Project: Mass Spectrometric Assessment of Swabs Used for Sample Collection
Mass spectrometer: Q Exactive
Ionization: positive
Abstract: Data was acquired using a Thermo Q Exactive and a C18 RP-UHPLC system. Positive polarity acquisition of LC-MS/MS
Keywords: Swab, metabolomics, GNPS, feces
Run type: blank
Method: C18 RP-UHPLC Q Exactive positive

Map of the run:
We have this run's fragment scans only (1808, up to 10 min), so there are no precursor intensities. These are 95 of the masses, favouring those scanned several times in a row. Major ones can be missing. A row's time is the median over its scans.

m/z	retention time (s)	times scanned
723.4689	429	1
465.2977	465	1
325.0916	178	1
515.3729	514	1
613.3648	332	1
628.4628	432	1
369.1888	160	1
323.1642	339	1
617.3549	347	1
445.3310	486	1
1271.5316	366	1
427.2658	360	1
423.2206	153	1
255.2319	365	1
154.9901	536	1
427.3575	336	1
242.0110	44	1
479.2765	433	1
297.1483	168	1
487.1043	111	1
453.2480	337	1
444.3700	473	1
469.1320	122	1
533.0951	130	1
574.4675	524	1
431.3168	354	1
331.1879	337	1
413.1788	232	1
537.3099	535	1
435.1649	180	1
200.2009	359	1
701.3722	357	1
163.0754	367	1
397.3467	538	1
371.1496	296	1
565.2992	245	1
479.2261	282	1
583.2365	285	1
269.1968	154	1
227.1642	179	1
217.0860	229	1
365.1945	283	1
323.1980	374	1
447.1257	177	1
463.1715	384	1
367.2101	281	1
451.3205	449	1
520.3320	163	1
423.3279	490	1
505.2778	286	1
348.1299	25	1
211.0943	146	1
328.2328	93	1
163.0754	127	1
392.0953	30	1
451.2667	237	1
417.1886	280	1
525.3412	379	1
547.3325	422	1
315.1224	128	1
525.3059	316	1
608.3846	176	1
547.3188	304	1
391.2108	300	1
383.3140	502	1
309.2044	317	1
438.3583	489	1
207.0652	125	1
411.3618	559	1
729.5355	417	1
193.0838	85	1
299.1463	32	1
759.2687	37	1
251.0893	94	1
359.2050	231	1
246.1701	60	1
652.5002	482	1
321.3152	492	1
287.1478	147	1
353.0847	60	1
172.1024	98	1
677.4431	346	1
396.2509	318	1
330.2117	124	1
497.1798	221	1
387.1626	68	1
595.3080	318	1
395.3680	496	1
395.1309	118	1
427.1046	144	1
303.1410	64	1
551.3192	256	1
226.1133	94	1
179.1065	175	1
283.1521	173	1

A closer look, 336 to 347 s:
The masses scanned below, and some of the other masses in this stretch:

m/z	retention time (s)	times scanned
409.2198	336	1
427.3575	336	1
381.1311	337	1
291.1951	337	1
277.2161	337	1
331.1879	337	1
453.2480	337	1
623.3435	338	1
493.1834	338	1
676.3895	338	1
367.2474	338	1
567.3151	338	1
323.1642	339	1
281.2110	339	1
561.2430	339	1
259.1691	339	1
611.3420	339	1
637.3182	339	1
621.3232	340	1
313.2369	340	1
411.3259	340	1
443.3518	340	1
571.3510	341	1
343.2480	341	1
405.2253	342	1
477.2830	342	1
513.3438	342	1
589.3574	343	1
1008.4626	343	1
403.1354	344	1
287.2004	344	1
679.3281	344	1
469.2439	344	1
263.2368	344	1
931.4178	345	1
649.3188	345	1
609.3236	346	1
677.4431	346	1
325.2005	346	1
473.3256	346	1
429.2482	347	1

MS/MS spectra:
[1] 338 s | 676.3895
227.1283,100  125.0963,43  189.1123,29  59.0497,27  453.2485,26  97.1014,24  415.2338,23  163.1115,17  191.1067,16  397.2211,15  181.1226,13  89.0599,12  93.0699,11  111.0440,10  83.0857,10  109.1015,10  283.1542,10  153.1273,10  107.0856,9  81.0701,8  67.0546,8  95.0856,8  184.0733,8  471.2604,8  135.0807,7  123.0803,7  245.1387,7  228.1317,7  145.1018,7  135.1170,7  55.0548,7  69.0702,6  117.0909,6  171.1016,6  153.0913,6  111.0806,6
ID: Likely formula C33H54O13 ([M+NH4]+, ion C33H58NO13+). This scan alone may not settle the call. (p = 0.75).
Assigned peaks:
  55.0548: C4H7+
  59.0497: C3H7O+
  67.0546: C5H7+
  69.0702: C5H9+
  81.0701: C6H9+
  83.0857: C6H11+
  89.0599: C4H9O2+
  93.0699: C7H9+
  95.0856: C7H11+
  97.1014: C7H13+
  107.0856: C8H11+
  109.1015: C8H13+
  111.0440: C6H7O2+
  111.0806: C7H11O+
  117.0909: C6H13O2+
  123.0803: C8H11O+
  135.0807: C9H11O+
  135.1170: C10H15+
  145.1018: C11H13+
  153.0913: C9H13O2+
  153.1273: C10H17O+
  163.1115: C11H15O+
  171.1016: C9H15O3+
  181.1226: C11H17O2+
  189.1123: C9H17O4+
  191.1067: C12H15O2+
  227.1283: C12H19O4+
  245.1387: C12H21O5+
  283.1542: C15H23O5+
  397.2211: C21H33O7+
  415.2338: C21H35O8+
  453.2485: C24H37O8+
  471.2604: C24H39O9+

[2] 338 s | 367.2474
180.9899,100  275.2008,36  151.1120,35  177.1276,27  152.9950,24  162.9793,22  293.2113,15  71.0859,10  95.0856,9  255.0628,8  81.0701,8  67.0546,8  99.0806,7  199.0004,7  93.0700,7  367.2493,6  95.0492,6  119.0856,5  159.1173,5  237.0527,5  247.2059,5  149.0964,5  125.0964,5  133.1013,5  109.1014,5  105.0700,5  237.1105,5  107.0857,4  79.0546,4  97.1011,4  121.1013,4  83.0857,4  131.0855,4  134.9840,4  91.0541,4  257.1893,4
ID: Likely formula C21H34O5 ([M+H]+, ion C21H35O5+).

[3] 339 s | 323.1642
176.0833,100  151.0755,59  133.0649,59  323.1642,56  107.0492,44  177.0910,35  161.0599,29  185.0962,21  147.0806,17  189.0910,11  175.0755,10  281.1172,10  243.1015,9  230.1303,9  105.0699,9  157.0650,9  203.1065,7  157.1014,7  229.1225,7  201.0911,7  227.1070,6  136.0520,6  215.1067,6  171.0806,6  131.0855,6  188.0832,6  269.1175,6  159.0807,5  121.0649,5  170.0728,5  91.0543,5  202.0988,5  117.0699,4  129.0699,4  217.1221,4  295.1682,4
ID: The ion is best explained as C21H23O3+.
Assigned peaks:
  91.0543: C7H7+
  105.0699: C8H9+
  107.0492: C7H7O+
  117.0699: C9H9+
  121.0649: C8H9O+
  129.0699: C10H9+
  131.0855: C10H11+
  133.0649: C9H9O+
  147.0806: C10H11O+
  151.0755: C9H11O2+
  157.0650: C11H9O+
  157.1014: C12H13+
  159.0807: C11H11O+
  161.0599: C10H9O2+
  171.0806: C12H11O+
  175.0755: C11H11O2+
  176.0833: C11H12O2+•
  177.0910: C11H13O2+
  185.0962: C13H13O+
  189.0910: C12H13O2+
  201.0911: C13H13O2+
  203.1065: C13H15O2+
  215.1067: C14H15O2+
  227.1070: C15H15O2+ (C6H8O lost)
  229.1225: C15H17O2+ (C6H6O lost)
  243.1015: C15H15O3+ (C6H8 lost)
  269.1175: C17H17O3+ (C4H6 lost)
  281.1172: C18H17O3+ (C3H6 lost)
  323.1642: C21H23O3+ precursor

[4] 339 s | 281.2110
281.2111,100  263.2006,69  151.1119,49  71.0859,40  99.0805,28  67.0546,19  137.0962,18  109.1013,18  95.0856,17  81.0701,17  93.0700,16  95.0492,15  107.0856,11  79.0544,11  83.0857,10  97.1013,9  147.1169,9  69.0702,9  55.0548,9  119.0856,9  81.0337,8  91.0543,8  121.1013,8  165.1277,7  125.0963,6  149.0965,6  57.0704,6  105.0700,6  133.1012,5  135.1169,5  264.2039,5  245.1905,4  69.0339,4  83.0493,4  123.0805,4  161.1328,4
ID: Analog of FA 18:3;O; mass difference -14.0157, -CH2. Formula C17H28O3, [M+H]+. Probably one CH2 fewer (demethylated form or lower homolog); the site is not known. Treat the relationship as a lead only.
Assigned peaks:
  55.0548: C4H7+
  57.0704: C4H9+
  67.0546: C5H7+
  69.0339: C4H5O+
  69.0702: C5H9+
  71.0859: C5H11+
  79.0544: C6H7+
  81.0337: C5H5O+
  81.0701: C6H9+
  83.0493: C5H7O+
  83.0857: C6H11+
  91.0543: C7H7+
  93.0700: C7H9+
  95.0492: C6H7O+
  95.0856: C7H11+
  97.1013: C7H13+
  99.0805: C6H11O+
  105.0700: C8H9+
  107.0856: C8H11+
  109.1013: C8H13+
  119.0856: C9H11+
  123.0805: C8H11O+
  133.1012: C10H13+
  135.1169: C10H15+
  137.0962: C9H13O+
  147.1169: C11H15+
  149.0965: C10H13O+
  151.1119: C10H15O+
  161.1328: C12H17+
  165.1277: C11H17O+
  263.2006: C17H27O2+ (H2O lost)
  281.2111: C17H29O3+ precursor

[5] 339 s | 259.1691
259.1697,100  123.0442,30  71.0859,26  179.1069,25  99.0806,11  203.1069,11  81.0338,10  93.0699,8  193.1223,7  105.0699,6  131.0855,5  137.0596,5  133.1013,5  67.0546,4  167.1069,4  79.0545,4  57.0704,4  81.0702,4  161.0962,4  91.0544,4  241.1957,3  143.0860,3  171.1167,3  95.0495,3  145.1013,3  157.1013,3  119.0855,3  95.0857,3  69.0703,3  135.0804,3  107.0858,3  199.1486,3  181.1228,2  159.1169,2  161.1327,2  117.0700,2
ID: The ion is C17H23O2+. (p = 0.98).
Assigned peaks:
  57.0704: C4H9+
  67.0546: C5H7+
  69.0703: C5H9+
  71.0859: C5H11+
  79.0545: C6H7+
  81.0338: C5H5O+
  81.0702: C6H9+
  91.0544: C7H7+
  93.0699: C7H9+
  95.0495: C6H7O+
  95.0857: C7H11+
  99.0806: C6H11O+
  105.0699: C8H9+
  107.0858: C8H11+
  117.0700: C9H9+
  119.0855: C9H11+
  123.0442: C7H7O2+
  131.0855: C10H11+
  133.1013: C10H13+
  135.0804: C9H11O+
  137.0596: C8H9O2+
  143.0860: C11H11+
  145.1013: C11H13+
  157.1013: C12H13+
  159.1169: C12H15+
  161.0962: C11H13O+ (C6H10O lost)
  161.1327: C12H17+ (C5H6O2 lost)
  167.1069: C10H15O2+ (C7H8 lost)
  171.1167: C13H15+ (C4H8O2 lost)
  179.1069: C11H15O2+ (C6H8 lost)
  181.1228: C11H17O2+ (C6H6 lost)
  193.1223: C12H17O2+ (C5H6 lost)
  199.1486: C15H19+ (C2H4O2 lost)
  203.1069: C13H15O2+ (C4H8 lost)
  259.1697: C17H23O2+ precursor

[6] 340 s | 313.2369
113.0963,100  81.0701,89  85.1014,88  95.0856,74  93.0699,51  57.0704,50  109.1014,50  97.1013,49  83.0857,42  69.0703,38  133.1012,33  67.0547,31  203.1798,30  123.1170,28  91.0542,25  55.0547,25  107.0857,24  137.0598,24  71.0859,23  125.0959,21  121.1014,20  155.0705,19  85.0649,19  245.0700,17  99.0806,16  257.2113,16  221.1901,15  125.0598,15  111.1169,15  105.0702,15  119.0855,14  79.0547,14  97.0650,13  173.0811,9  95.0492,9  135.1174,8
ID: Likely formula C18H32O4 ([M+H]+, ion C18H33O4+). (p = 0.71).
Assigned peaks:
  55.0547: C4H7+
  57.0704: C4H9+
  67.0547: C5H7+
  69.0703: C5H9+
  71.0859: C5H11+
  79.0547: C6H7+
  81.0701: C6H9+
  83.0857: C6H11+
  85.0649: C5H9O+
  85.1014: C6H13+
  91.0542: C7H7+
  93.0699: C7H9+
  95.0492: C6H7O+
  95.0856: C7H11+
  97.0650: C6H9O+
  97.1013: C7H13+
  99.0806: C6H11O+
  105.0702: C8H9+
  107.0857: C8H11+
  109.1014: C8H13+
  111.1169: C8H15+
  113.0963: C7H13O+
  119.0855: C9H11+
  123.1170: C9H15+
  125.0598: C7H9O2+
  133.1012: C10H13+
  135.1174: C10H15+
  137.0598: C8H9O2+
  155.0705: C8H11O3+
  173.0811: C8H13O4+
  203.1798: C15H23+
  221.1901: C15H25O+ (C3H8O3 lost)
  257.2113: C15H29O3+ (C3H4O lost)

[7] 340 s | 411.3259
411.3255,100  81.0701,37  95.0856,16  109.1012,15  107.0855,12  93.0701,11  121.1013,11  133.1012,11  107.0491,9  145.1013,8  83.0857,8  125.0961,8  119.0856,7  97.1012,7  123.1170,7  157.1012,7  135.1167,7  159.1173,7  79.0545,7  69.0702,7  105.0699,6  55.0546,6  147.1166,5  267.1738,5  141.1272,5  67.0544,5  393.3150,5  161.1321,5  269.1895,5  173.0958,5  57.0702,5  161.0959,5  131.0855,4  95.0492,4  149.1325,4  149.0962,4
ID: The ion is C28H43O2+. (p = 1.00). Likely class: Steroids and steroid derivatives.
Assigned peaks:
  55.0546: C4H7+
  57.0702: C4H9+
  67.0544: C5H7+
  69.0702: C5H9+
  79.0545: C6H7+
  81.0701: C6H9+
  83.0857: C6H11+
  93.0701: C7H9+
  95.0492: C6H7O+
  95.0856: C7H11+
  97.1012: C7H13+
  105.0699: C8H9+
  107.0491: C7H7O+
  107.0855: C8H11+
  109.1012: C8H13+
  119.0856: C9H11+
  123.1170: C9H15+
  131.0855: C10H11+
  133.1012: C10H13+
  135.1167: C10H15+
  141.1272: C9H17O+
  145.1013: C11H13+
  147.1166: C11H15+
  149.0962: C10H13O+
  149.1325: C11H17+
  157.1012: C12H13+
  159.1173: C12H15+
  161.0959: C11H13O+
  161.1321: C12H17+
  173.0958: C12H13O+
  267.1738: C19H23O+
  269.1895: C19H25O+
  393.3150: C28H41O+ (H2O lost)
  411.3255: C28H43O2+ precursor

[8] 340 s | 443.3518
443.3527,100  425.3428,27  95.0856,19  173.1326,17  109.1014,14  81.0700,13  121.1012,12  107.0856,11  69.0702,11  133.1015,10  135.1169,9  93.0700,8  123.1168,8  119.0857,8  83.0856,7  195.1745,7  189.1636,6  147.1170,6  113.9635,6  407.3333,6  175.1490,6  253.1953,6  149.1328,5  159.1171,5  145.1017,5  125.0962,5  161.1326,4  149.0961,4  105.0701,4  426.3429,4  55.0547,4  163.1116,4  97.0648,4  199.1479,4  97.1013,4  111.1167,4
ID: The ion is C29H47O3+. (p = 1.00).
Assigned peaks:
  55.0547: C4H7+
  69.0702: C5H9+
  81.0700: C6H9+
  83.0856: C6H11+
  93.0700: C7H9+
  95.0856: C7H11+
  97.0648: C6H9O+
  97.1013: C7H13+
  105.0701: C8H9+
  107.0856: C8H11+
  109.1014: C8H13+
  111.1167: C8H15+
  119.0857: C9H11+
  123.1168: C9H15+
  133.1015: C10H13+
  135.1169: C10H15+
  145.1017: C11H13+
  147.1170: C11H15+
  149.0961: C10H13O+
  149.1328: C11H17+
  159.1171: C12H15+
  161.1326: C12H17+
  163.1116: C11H15O+
  173.1326: C13H17+
  175.1490: C13H19+
  189.1636: C14H21+
  195.1745: C13H23O+
  199.1479: C15H19+
  253.1953: C19H25+
  425.3428: C29H45O2+ (H2O lost)
  443.3527: C29H47O3+ precursor

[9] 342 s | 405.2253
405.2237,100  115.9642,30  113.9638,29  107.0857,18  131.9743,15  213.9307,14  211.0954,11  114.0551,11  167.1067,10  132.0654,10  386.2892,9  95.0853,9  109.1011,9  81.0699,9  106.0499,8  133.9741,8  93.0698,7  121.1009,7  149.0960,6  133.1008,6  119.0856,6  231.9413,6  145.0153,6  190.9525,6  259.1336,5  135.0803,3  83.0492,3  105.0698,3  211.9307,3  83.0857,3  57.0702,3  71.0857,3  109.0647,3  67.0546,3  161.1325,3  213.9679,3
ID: Low-mass fragments fit 161.1325 C12H17+, 149.0960 C10H13O+, 135.0803 C9H11O+, 133.1008 C10H13+, 132.0654 C5H10NO3+, 119.0856 C9H11+, 114.0551 C5H8NO2+, 109.1011 C8H13+, 109.0647 C7H9O+, 107.0857 C8H11+, 106.0499 C3H8NO3+, 105.0698 C8H9+, 95.0853 C7H11+, 93.0698 C7H9+, 83.0857 C6H11+, 83.0492 C5H7O+, 81.0699 C6H9+, 71.0857 C5H11+, 67.0546 C5H7+, 57.0702 C4H9+.

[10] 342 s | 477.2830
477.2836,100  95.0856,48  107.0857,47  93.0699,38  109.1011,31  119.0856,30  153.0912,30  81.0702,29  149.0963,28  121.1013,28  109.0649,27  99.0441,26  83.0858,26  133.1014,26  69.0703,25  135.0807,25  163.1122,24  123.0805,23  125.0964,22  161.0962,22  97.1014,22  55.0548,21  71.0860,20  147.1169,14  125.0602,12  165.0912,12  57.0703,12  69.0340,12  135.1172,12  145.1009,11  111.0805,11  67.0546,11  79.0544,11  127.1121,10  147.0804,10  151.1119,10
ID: Best ion formula, uncertain: C22H46KO8+. Another ion of the same compound would help confirm this. (p = 0.52).
Assigned peaks:
  55.0548: C4H7+
  57.0703: C4H9+
  67.0546: C5H7+
  69.0340: C4H5O+
  69.0703: C5H9+
  71.0860: C5H11+
  79.0544: C6H7+
  81.0702: C6H9+
  83.0858: C6H11+
  93.0699: C7H9+
  95.0856: C7H11+
  97.1014: C7H13+
  99.0441: C5H7O2+
  107.0857: C8H11+
  109.0649: C7H9O+
  109.1011: C8H13+
  111.0805: C7H11O+
  119.0856: C9H11+
  123.0805: C8H11O+
  125.0602: C7H9O2+
  127.1121: C8H15O+
  133.1014: C10H13+
  135.0807: C9H11O+
  135.1172: C10H15+
  145.1009: C11H13+
  147.0804: C10H11O+
  147.1169: C11H15+
  149.0963: C10H13O+
  151.1119: C10H15O+
  153.0912: C9H13O2+
  161.0962: C11H13O+
  163.1122: C11H15O+
  165.0912: C10H13O2+
  477.2836: C22H46KO8+ precursor

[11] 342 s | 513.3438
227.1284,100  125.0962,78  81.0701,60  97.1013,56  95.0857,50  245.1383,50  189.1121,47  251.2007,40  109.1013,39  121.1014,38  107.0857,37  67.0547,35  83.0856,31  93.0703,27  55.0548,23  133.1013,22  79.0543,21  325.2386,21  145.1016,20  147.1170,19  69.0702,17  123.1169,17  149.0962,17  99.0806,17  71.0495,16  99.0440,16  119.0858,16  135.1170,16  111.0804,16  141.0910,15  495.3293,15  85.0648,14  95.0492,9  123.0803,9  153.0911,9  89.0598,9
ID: Best ion formula, uncertain: C28H49O8+. (p = 0.76).
Assigned peaks:
  55.0548: C4H7+
  67.0547: C5H7+
  69.0702: C5H9+
  71.0495: C4H7O+
  79.0543: C6H7+
  81.0701: C6H9+
  83.0856: C6H11+
  85.0648: C5H9O+
  93.0703: C7H9+
  95.0492: C6H7O+
  95.0857: C7H11+
  97.1013: C7H13+
  99.0440: C5H7O2+
  99.0806: C6H11O+
  107.0857: C8H11+
  109.1013: C8H13+
  111.0804: C7H11O+
  119.0858: C9H11+
  123.0803: C8H11O+
  123.1169: C9H15+
  133.1013: C10H13+
  135.1170: C10H15+
  141.0910: C8H13O2+
  145.1016: C11H13+
  147.1170: C11H15+
  149.0962: C10H13O+
  153.0911: C9H13O2+
  189.1121: C9H17O4+
  227.1284: C12H19O4+
  245.1383: C12H21O5+
  251.2007: C16H27O2+
  325.2386: C19H33O4+

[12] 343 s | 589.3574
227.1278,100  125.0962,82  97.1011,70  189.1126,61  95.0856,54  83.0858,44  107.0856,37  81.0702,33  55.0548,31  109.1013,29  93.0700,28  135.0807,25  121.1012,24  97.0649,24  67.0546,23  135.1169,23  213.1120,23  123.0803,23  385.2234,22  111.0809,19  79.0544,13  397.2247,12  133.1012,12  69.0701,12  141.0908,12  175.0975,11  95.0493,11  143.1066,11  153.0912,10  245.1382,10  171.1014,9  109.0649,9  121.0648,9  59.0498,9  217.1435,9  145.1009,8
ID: Tentative formulas, best first: C30H53O11+ 0.78. Top candidate: [M+H]+ of C30H52O11. Under C30H53O11+: assigned product ions: 385.2234 C20H33O7+, 245.1382 C12H21O5+, 227.1278 C12H19O4+, 217.1435 C11H21O4+, 213.1120 C11H17O4+, 189.1126 C9H17O4+, 175.0975 C8H15O4+, 171.1014 C9H15O3+, 153.0912 C9H13O2+, 145.1009 C11H13+, 143.1066 C8H15O2+, 141.0908 C8H13O2+, 135.1169 C10H15+, 135.0807 C9H11O+, 133.1012 C10H13+, 123.0803 C8H11O+, 121.0648 C8H9O+, 111.0809 C7H11O+, 109.1013 C8H13+, 109.0649 C7H9O+, 107.0856 C8H11+, 97.1011 C7H13+, 97.0649 C6H9O+, 95.0856 C7H11+, 95.0493 C6H7O+, 93.0700 C7H9+, 83.0858 C6H11+, 81.0702 C6H9+, 79.0544 C6H7+, 69.0701 C5H9+, 67.0546 C5H7+, 59.0498 C3H7O+, 55.0548 C4H7+.

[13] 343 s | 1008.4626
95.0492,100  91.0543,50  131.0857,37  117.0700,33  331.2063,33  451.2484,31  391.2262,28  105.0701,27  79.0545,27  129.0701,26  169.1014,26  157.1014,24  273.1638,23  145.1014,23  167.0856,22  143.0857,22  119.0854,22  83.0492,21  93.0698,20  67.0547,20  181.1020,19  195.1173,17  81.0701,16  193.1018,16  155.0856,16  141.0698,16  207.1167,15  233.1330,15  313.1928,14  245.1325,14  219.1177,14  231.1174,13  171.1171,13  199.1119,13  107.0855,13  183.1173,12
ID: Low-mass fragments fit 171.1171 C13H15+, 169.1014 C13H13+, 157.1014 C12H13+, 155.0856 C12H11+, 145.1014 C11H13+, 143.0857 C11H11+, 141.0698 C11H9+, 131.0857 C10H11+, 129.0701 C10H9+, 119.0854 C9H11+, 117.0700 C9H9+, 107.0855 C8H11+, 105.0701 C8H9+, 95.0492 C6H7O+, 93.0698 C7H9+, 91.0543 C7H7+, 83.0492 C5H7O+, 81.0701 C6H9+, 79.0545 C6H7+, 67.0547 C5H7+.

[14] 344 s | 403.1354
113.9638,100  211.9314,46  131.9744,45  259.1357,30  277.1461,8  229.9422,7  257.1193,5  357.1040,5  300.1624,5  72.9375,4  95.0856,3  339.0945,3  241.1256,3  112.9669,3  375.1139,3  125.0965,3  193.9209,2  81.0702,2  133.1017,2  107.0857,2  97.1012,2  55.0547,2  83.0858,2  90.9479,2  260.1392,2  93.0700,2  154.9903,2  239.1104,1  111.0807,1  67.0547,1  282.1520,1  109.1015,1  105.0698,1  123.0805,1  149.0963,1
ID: Reads as iron adduct ion (FeC16H31N2O4S+). (p = 0.83)

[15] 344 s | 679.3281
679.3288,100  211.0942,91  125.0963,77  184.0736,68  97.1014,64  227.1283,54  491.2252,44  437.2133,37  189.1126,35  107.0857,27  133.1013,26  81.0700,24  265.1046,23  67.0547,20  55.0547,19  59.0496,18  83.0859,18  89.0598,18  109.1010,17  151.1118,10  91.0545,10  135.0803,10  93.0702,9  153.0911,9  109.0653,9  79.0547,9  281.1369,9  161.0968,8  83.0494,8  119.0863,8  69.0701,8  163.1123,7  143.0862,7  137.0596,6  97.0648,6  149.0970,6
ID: Low-mass fragments fit 163.1123 C11H15O+, 151.1118 C10H15O+, 143.0862 C11H11+, 135.0803 C9H11O+, 133.1013 C10H13+, 119.0863 C9H11+, 109.1010 C8H13+, 109.0653 C7H9O+, 107.0857 C8H11+, 97.1014 C7H13+, 97.0648 C6H9O+, 93.0702 C7H9+, 91.0545 C7H7+, 89.0598 C4H9O2+, 83.0859 C6H11+, 83.0494 C5H7O+, 81.0700 C6H9+, 79.0547 C6H7+, 69.0701 C5H9+, 67.0547 C5H7+, 59.0496 C3H7O+, 55.0547 C4H7+. Tentative formulas, best first: C33H52NaO13+ 0.16.

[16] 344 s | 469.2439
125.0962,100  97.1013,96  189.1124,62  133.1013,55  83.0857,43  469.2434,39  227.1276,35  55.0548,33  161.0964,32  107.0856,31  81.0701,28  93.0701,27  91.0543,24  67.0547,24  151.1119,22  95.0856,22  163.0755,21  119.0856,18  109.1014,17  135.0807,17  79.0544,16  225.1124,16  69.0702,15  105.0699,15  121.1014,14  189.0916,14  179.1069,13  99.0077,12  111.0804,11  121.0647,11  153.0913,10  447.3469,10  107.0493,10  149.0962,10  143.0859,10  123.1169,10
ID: Best ion formula, uncertain: C24H37O9+. (p = 0.57).
Assigned peaks:
  55.0548: C4H7+
  67.0547: C5H7+
  69.0702: C5H9+
  79.0544: C6H7+
  81.0701: C6H9+
  83.0857: C6H11+
  91.0543: C7H7+
  93.0701: C7H9+
  95.0856: C7H11+
  97.1013: C7H13+
  99.0077: C4H3O3+
  105.0699: C8H9+
  107.0493: C7H7O+
  107.0856: C8H11+
  109.1014: C8H13+
  111.0804: C7H11O+
  119.0856: C9H11+
  121.0647: C8H9O+
  123.1169: C9H15+
  133.1013: C10H13+
  135.0807: C9H11O+
  143.0859: C11H11+
  149.0962: C10H13O+
  151.1119: C10H15O+
  153.0913: C9H13O2+
  161.0964: C11H13O+
  163.0755: C10H11O2+
  179.1069: C11H15O2+
  189.0916: C12H13O2+
  189.1124: C9H17O4+
  225.1124: C12H17O4+
  227.1276: C12H19O4+
  469.2434: C24H37O9+ precursor

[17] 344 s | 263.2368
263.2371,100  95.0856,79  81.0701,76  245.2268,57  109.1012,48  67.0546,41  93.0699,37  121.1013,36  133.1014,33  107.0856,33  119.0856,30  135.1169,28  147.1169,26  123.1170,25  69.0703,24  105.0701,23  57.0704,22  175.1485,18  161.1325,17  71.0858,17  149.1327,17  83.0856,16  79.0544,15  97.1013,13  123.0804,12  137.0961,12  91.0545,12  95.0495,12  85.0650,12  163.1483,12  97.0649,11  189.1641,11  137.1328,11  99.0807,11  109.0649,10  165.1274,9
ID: The ion is C18H31O+. (p = 1.00).
Assigned peaks:
  57.0704: C4H9+
  67.0546: C5H7+
  69.0703: C5H9+
  71.0858: C5H11+
  79.0544: C6H7+
  81.0701: C6H9+
  83.0856: C6H11+
  85.0650: C5H9O+
  91.0545: C7H7+
  93.0699: C7H9+
  95.0495: C6H7O+
  95.0856: C7H11+
  97.0649: C6H9O+
  97.1013: C7H13+
  99.0807: C6H11O+
  105.0701: C8H9+
  107.0856: C8H11+
  109.0649: C7H9O+
  109.1012: C8H13+
  119.0856: C9H11+
  123.0804: C8H11O+
  123.1170: C9H15+
  133.1014: C10H13+
  135.1169: C10H15+
  137.0961: C9H13O+
  137.1328: C10H17+
  147.1169: C11H15+
  149.1327: C11H17+
  161.1325: C12H17+
  163.1483: C12H19+
  165.1274: C11H17O+ (C7H14 lost)
  175.1485: C13H19+ (C5H12O lost)
  189.1641: C14H21+ (C4H10O lost)
  245.2268: C18H29+ (H2O lost)
  263.2371: C18H31O+ precursor

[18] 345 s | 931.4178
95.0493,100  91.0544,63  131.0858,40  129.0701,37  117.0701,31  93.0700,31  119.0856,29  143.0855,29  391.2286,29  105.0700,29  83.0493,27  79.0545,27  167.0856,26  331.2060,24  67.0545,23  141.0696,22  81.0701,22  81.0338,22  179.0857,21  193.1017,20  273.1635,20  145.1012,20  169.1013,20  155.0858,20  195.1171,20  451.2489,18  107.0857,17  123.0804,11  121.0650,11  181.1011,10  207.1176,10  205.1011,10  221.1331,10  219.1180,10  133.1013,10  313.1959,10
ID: Low-mass fragments fit 169.1013 C13H13+, 155.0858 C12H11+, 145.1012 C11H13+, 143.0855 C11H11+, 141.0696 C11H9+, 133.1013 C10H13+, 131.0858 C10H11+, 129.0701 C10H9+, 123.0804 C8H11O+, 121.0650 C8H9O+, 119.0856 C9H11+, 117.0701 C9H9+, 107.0857 C8H11+, 105.0700 C8H9+, 95.0493 C6H7O+, 93.0700 C7H9+, 91.0544 C7H7+, 83.0493 C5H7O+, 81.0701 C6H9+, 81.0338 C5H5O+, 79.0545 C6H7+, 67.0545 C5H7+.

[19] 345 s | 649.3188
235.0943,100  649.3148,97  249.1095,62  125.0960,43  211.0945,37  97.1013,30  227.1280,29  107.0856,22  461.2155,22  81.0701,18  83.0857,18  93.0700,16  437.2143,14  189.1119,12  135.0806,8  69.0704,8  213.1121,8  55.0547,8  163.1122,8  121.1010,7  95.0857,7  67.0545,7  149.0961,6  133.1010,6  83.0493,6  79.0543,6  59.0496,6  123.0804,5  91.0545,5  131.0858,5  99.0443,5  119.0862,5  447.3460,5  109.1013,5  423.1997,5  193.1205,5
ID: Low-mass fragments fit 163.1122 C11H15O+, 149.0961 C10H13O+, 135.0806 C9H11O+, 133.1010 C10H13+, 131.0858 C10H11+, 123.0804 C8H11O+, 107.0856 C8H11+, 99.0443 C5H7O2+, 97.1013 C7H13+, 95.0857 C7H11+, 93.0700 C7H9+, 91.0545 C7H7+, 83.0857 C6H11+, 83.0493 C5H7O+, 81.0701 C6H9+, 79.0543 C6H7+, 69.0704 C5H9+, 67.0545 C5H7+, 59.0496 C3H7O+, 55.0547 C4H7+. Tentative formulas, best first: C32H50NaO12+ 0.29.

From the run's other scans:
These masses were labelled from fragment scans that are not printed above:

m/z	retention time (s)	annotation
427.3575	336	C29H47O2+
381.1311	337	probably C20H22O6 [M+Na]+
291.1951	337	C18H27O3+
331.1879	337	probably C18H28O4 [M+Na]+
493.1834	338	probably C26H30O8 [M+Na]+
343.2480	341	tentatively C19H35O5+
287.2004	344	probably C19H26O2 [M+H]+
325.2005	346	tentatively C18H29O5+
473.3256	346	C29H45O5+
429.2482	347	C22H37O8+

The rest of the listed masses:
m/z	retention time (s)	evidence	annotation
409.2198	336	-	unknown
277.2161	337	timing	probably [M+H-2H2O]+ of the molecule that gives 313.2369 (C18H32O4)
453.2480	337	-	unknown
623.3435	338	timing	probably [M+H-2H2O]+ of the molecule that gives 676.3895 (C33H54O13)
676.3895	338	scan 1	probably C33H54O13 [M+NH4]+
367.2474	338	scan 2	probably C21H34O5 [M+H]+
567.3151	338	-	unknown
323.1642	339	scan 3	C21H23O3+
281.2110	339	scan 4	probably C17H28O3 [M+H]+
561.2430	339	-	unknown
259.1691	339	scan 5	C17H23O2+
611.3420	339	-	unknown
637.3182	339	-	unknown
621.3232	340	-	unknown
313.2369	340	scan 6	probably C18H32O4 [M+H]+
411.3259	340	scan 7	C28H43O2+
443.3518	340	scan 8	C29H47O3+
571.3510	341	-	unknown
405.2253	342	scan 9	unknown
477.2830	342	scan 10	tentatively C22H46KO8+
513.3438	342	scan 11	tentatively C28H49O8+
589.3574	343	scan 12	unknown
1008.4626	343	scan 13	unknown
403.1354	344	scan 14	probably an iron adduct ion
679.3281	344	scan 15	unknown
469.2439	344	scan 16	tentatively C24H37O9+
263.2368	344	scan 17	C18H31O+
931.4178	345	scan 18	unknown
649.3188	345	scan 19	unknown
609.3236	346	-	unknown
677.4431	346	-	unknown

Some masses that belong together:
- At 338 s, 2 masses probably come from one molecule, C33H54O13: 676.3895 [M+NH4]+ and 623.3435 [M+H-2H2O]+.
- At 340 s, 2 masses probably come from one molecule, C18H32O4: 313.2369 [M+H]+ and 277.2161 [M+H-2H2O]+.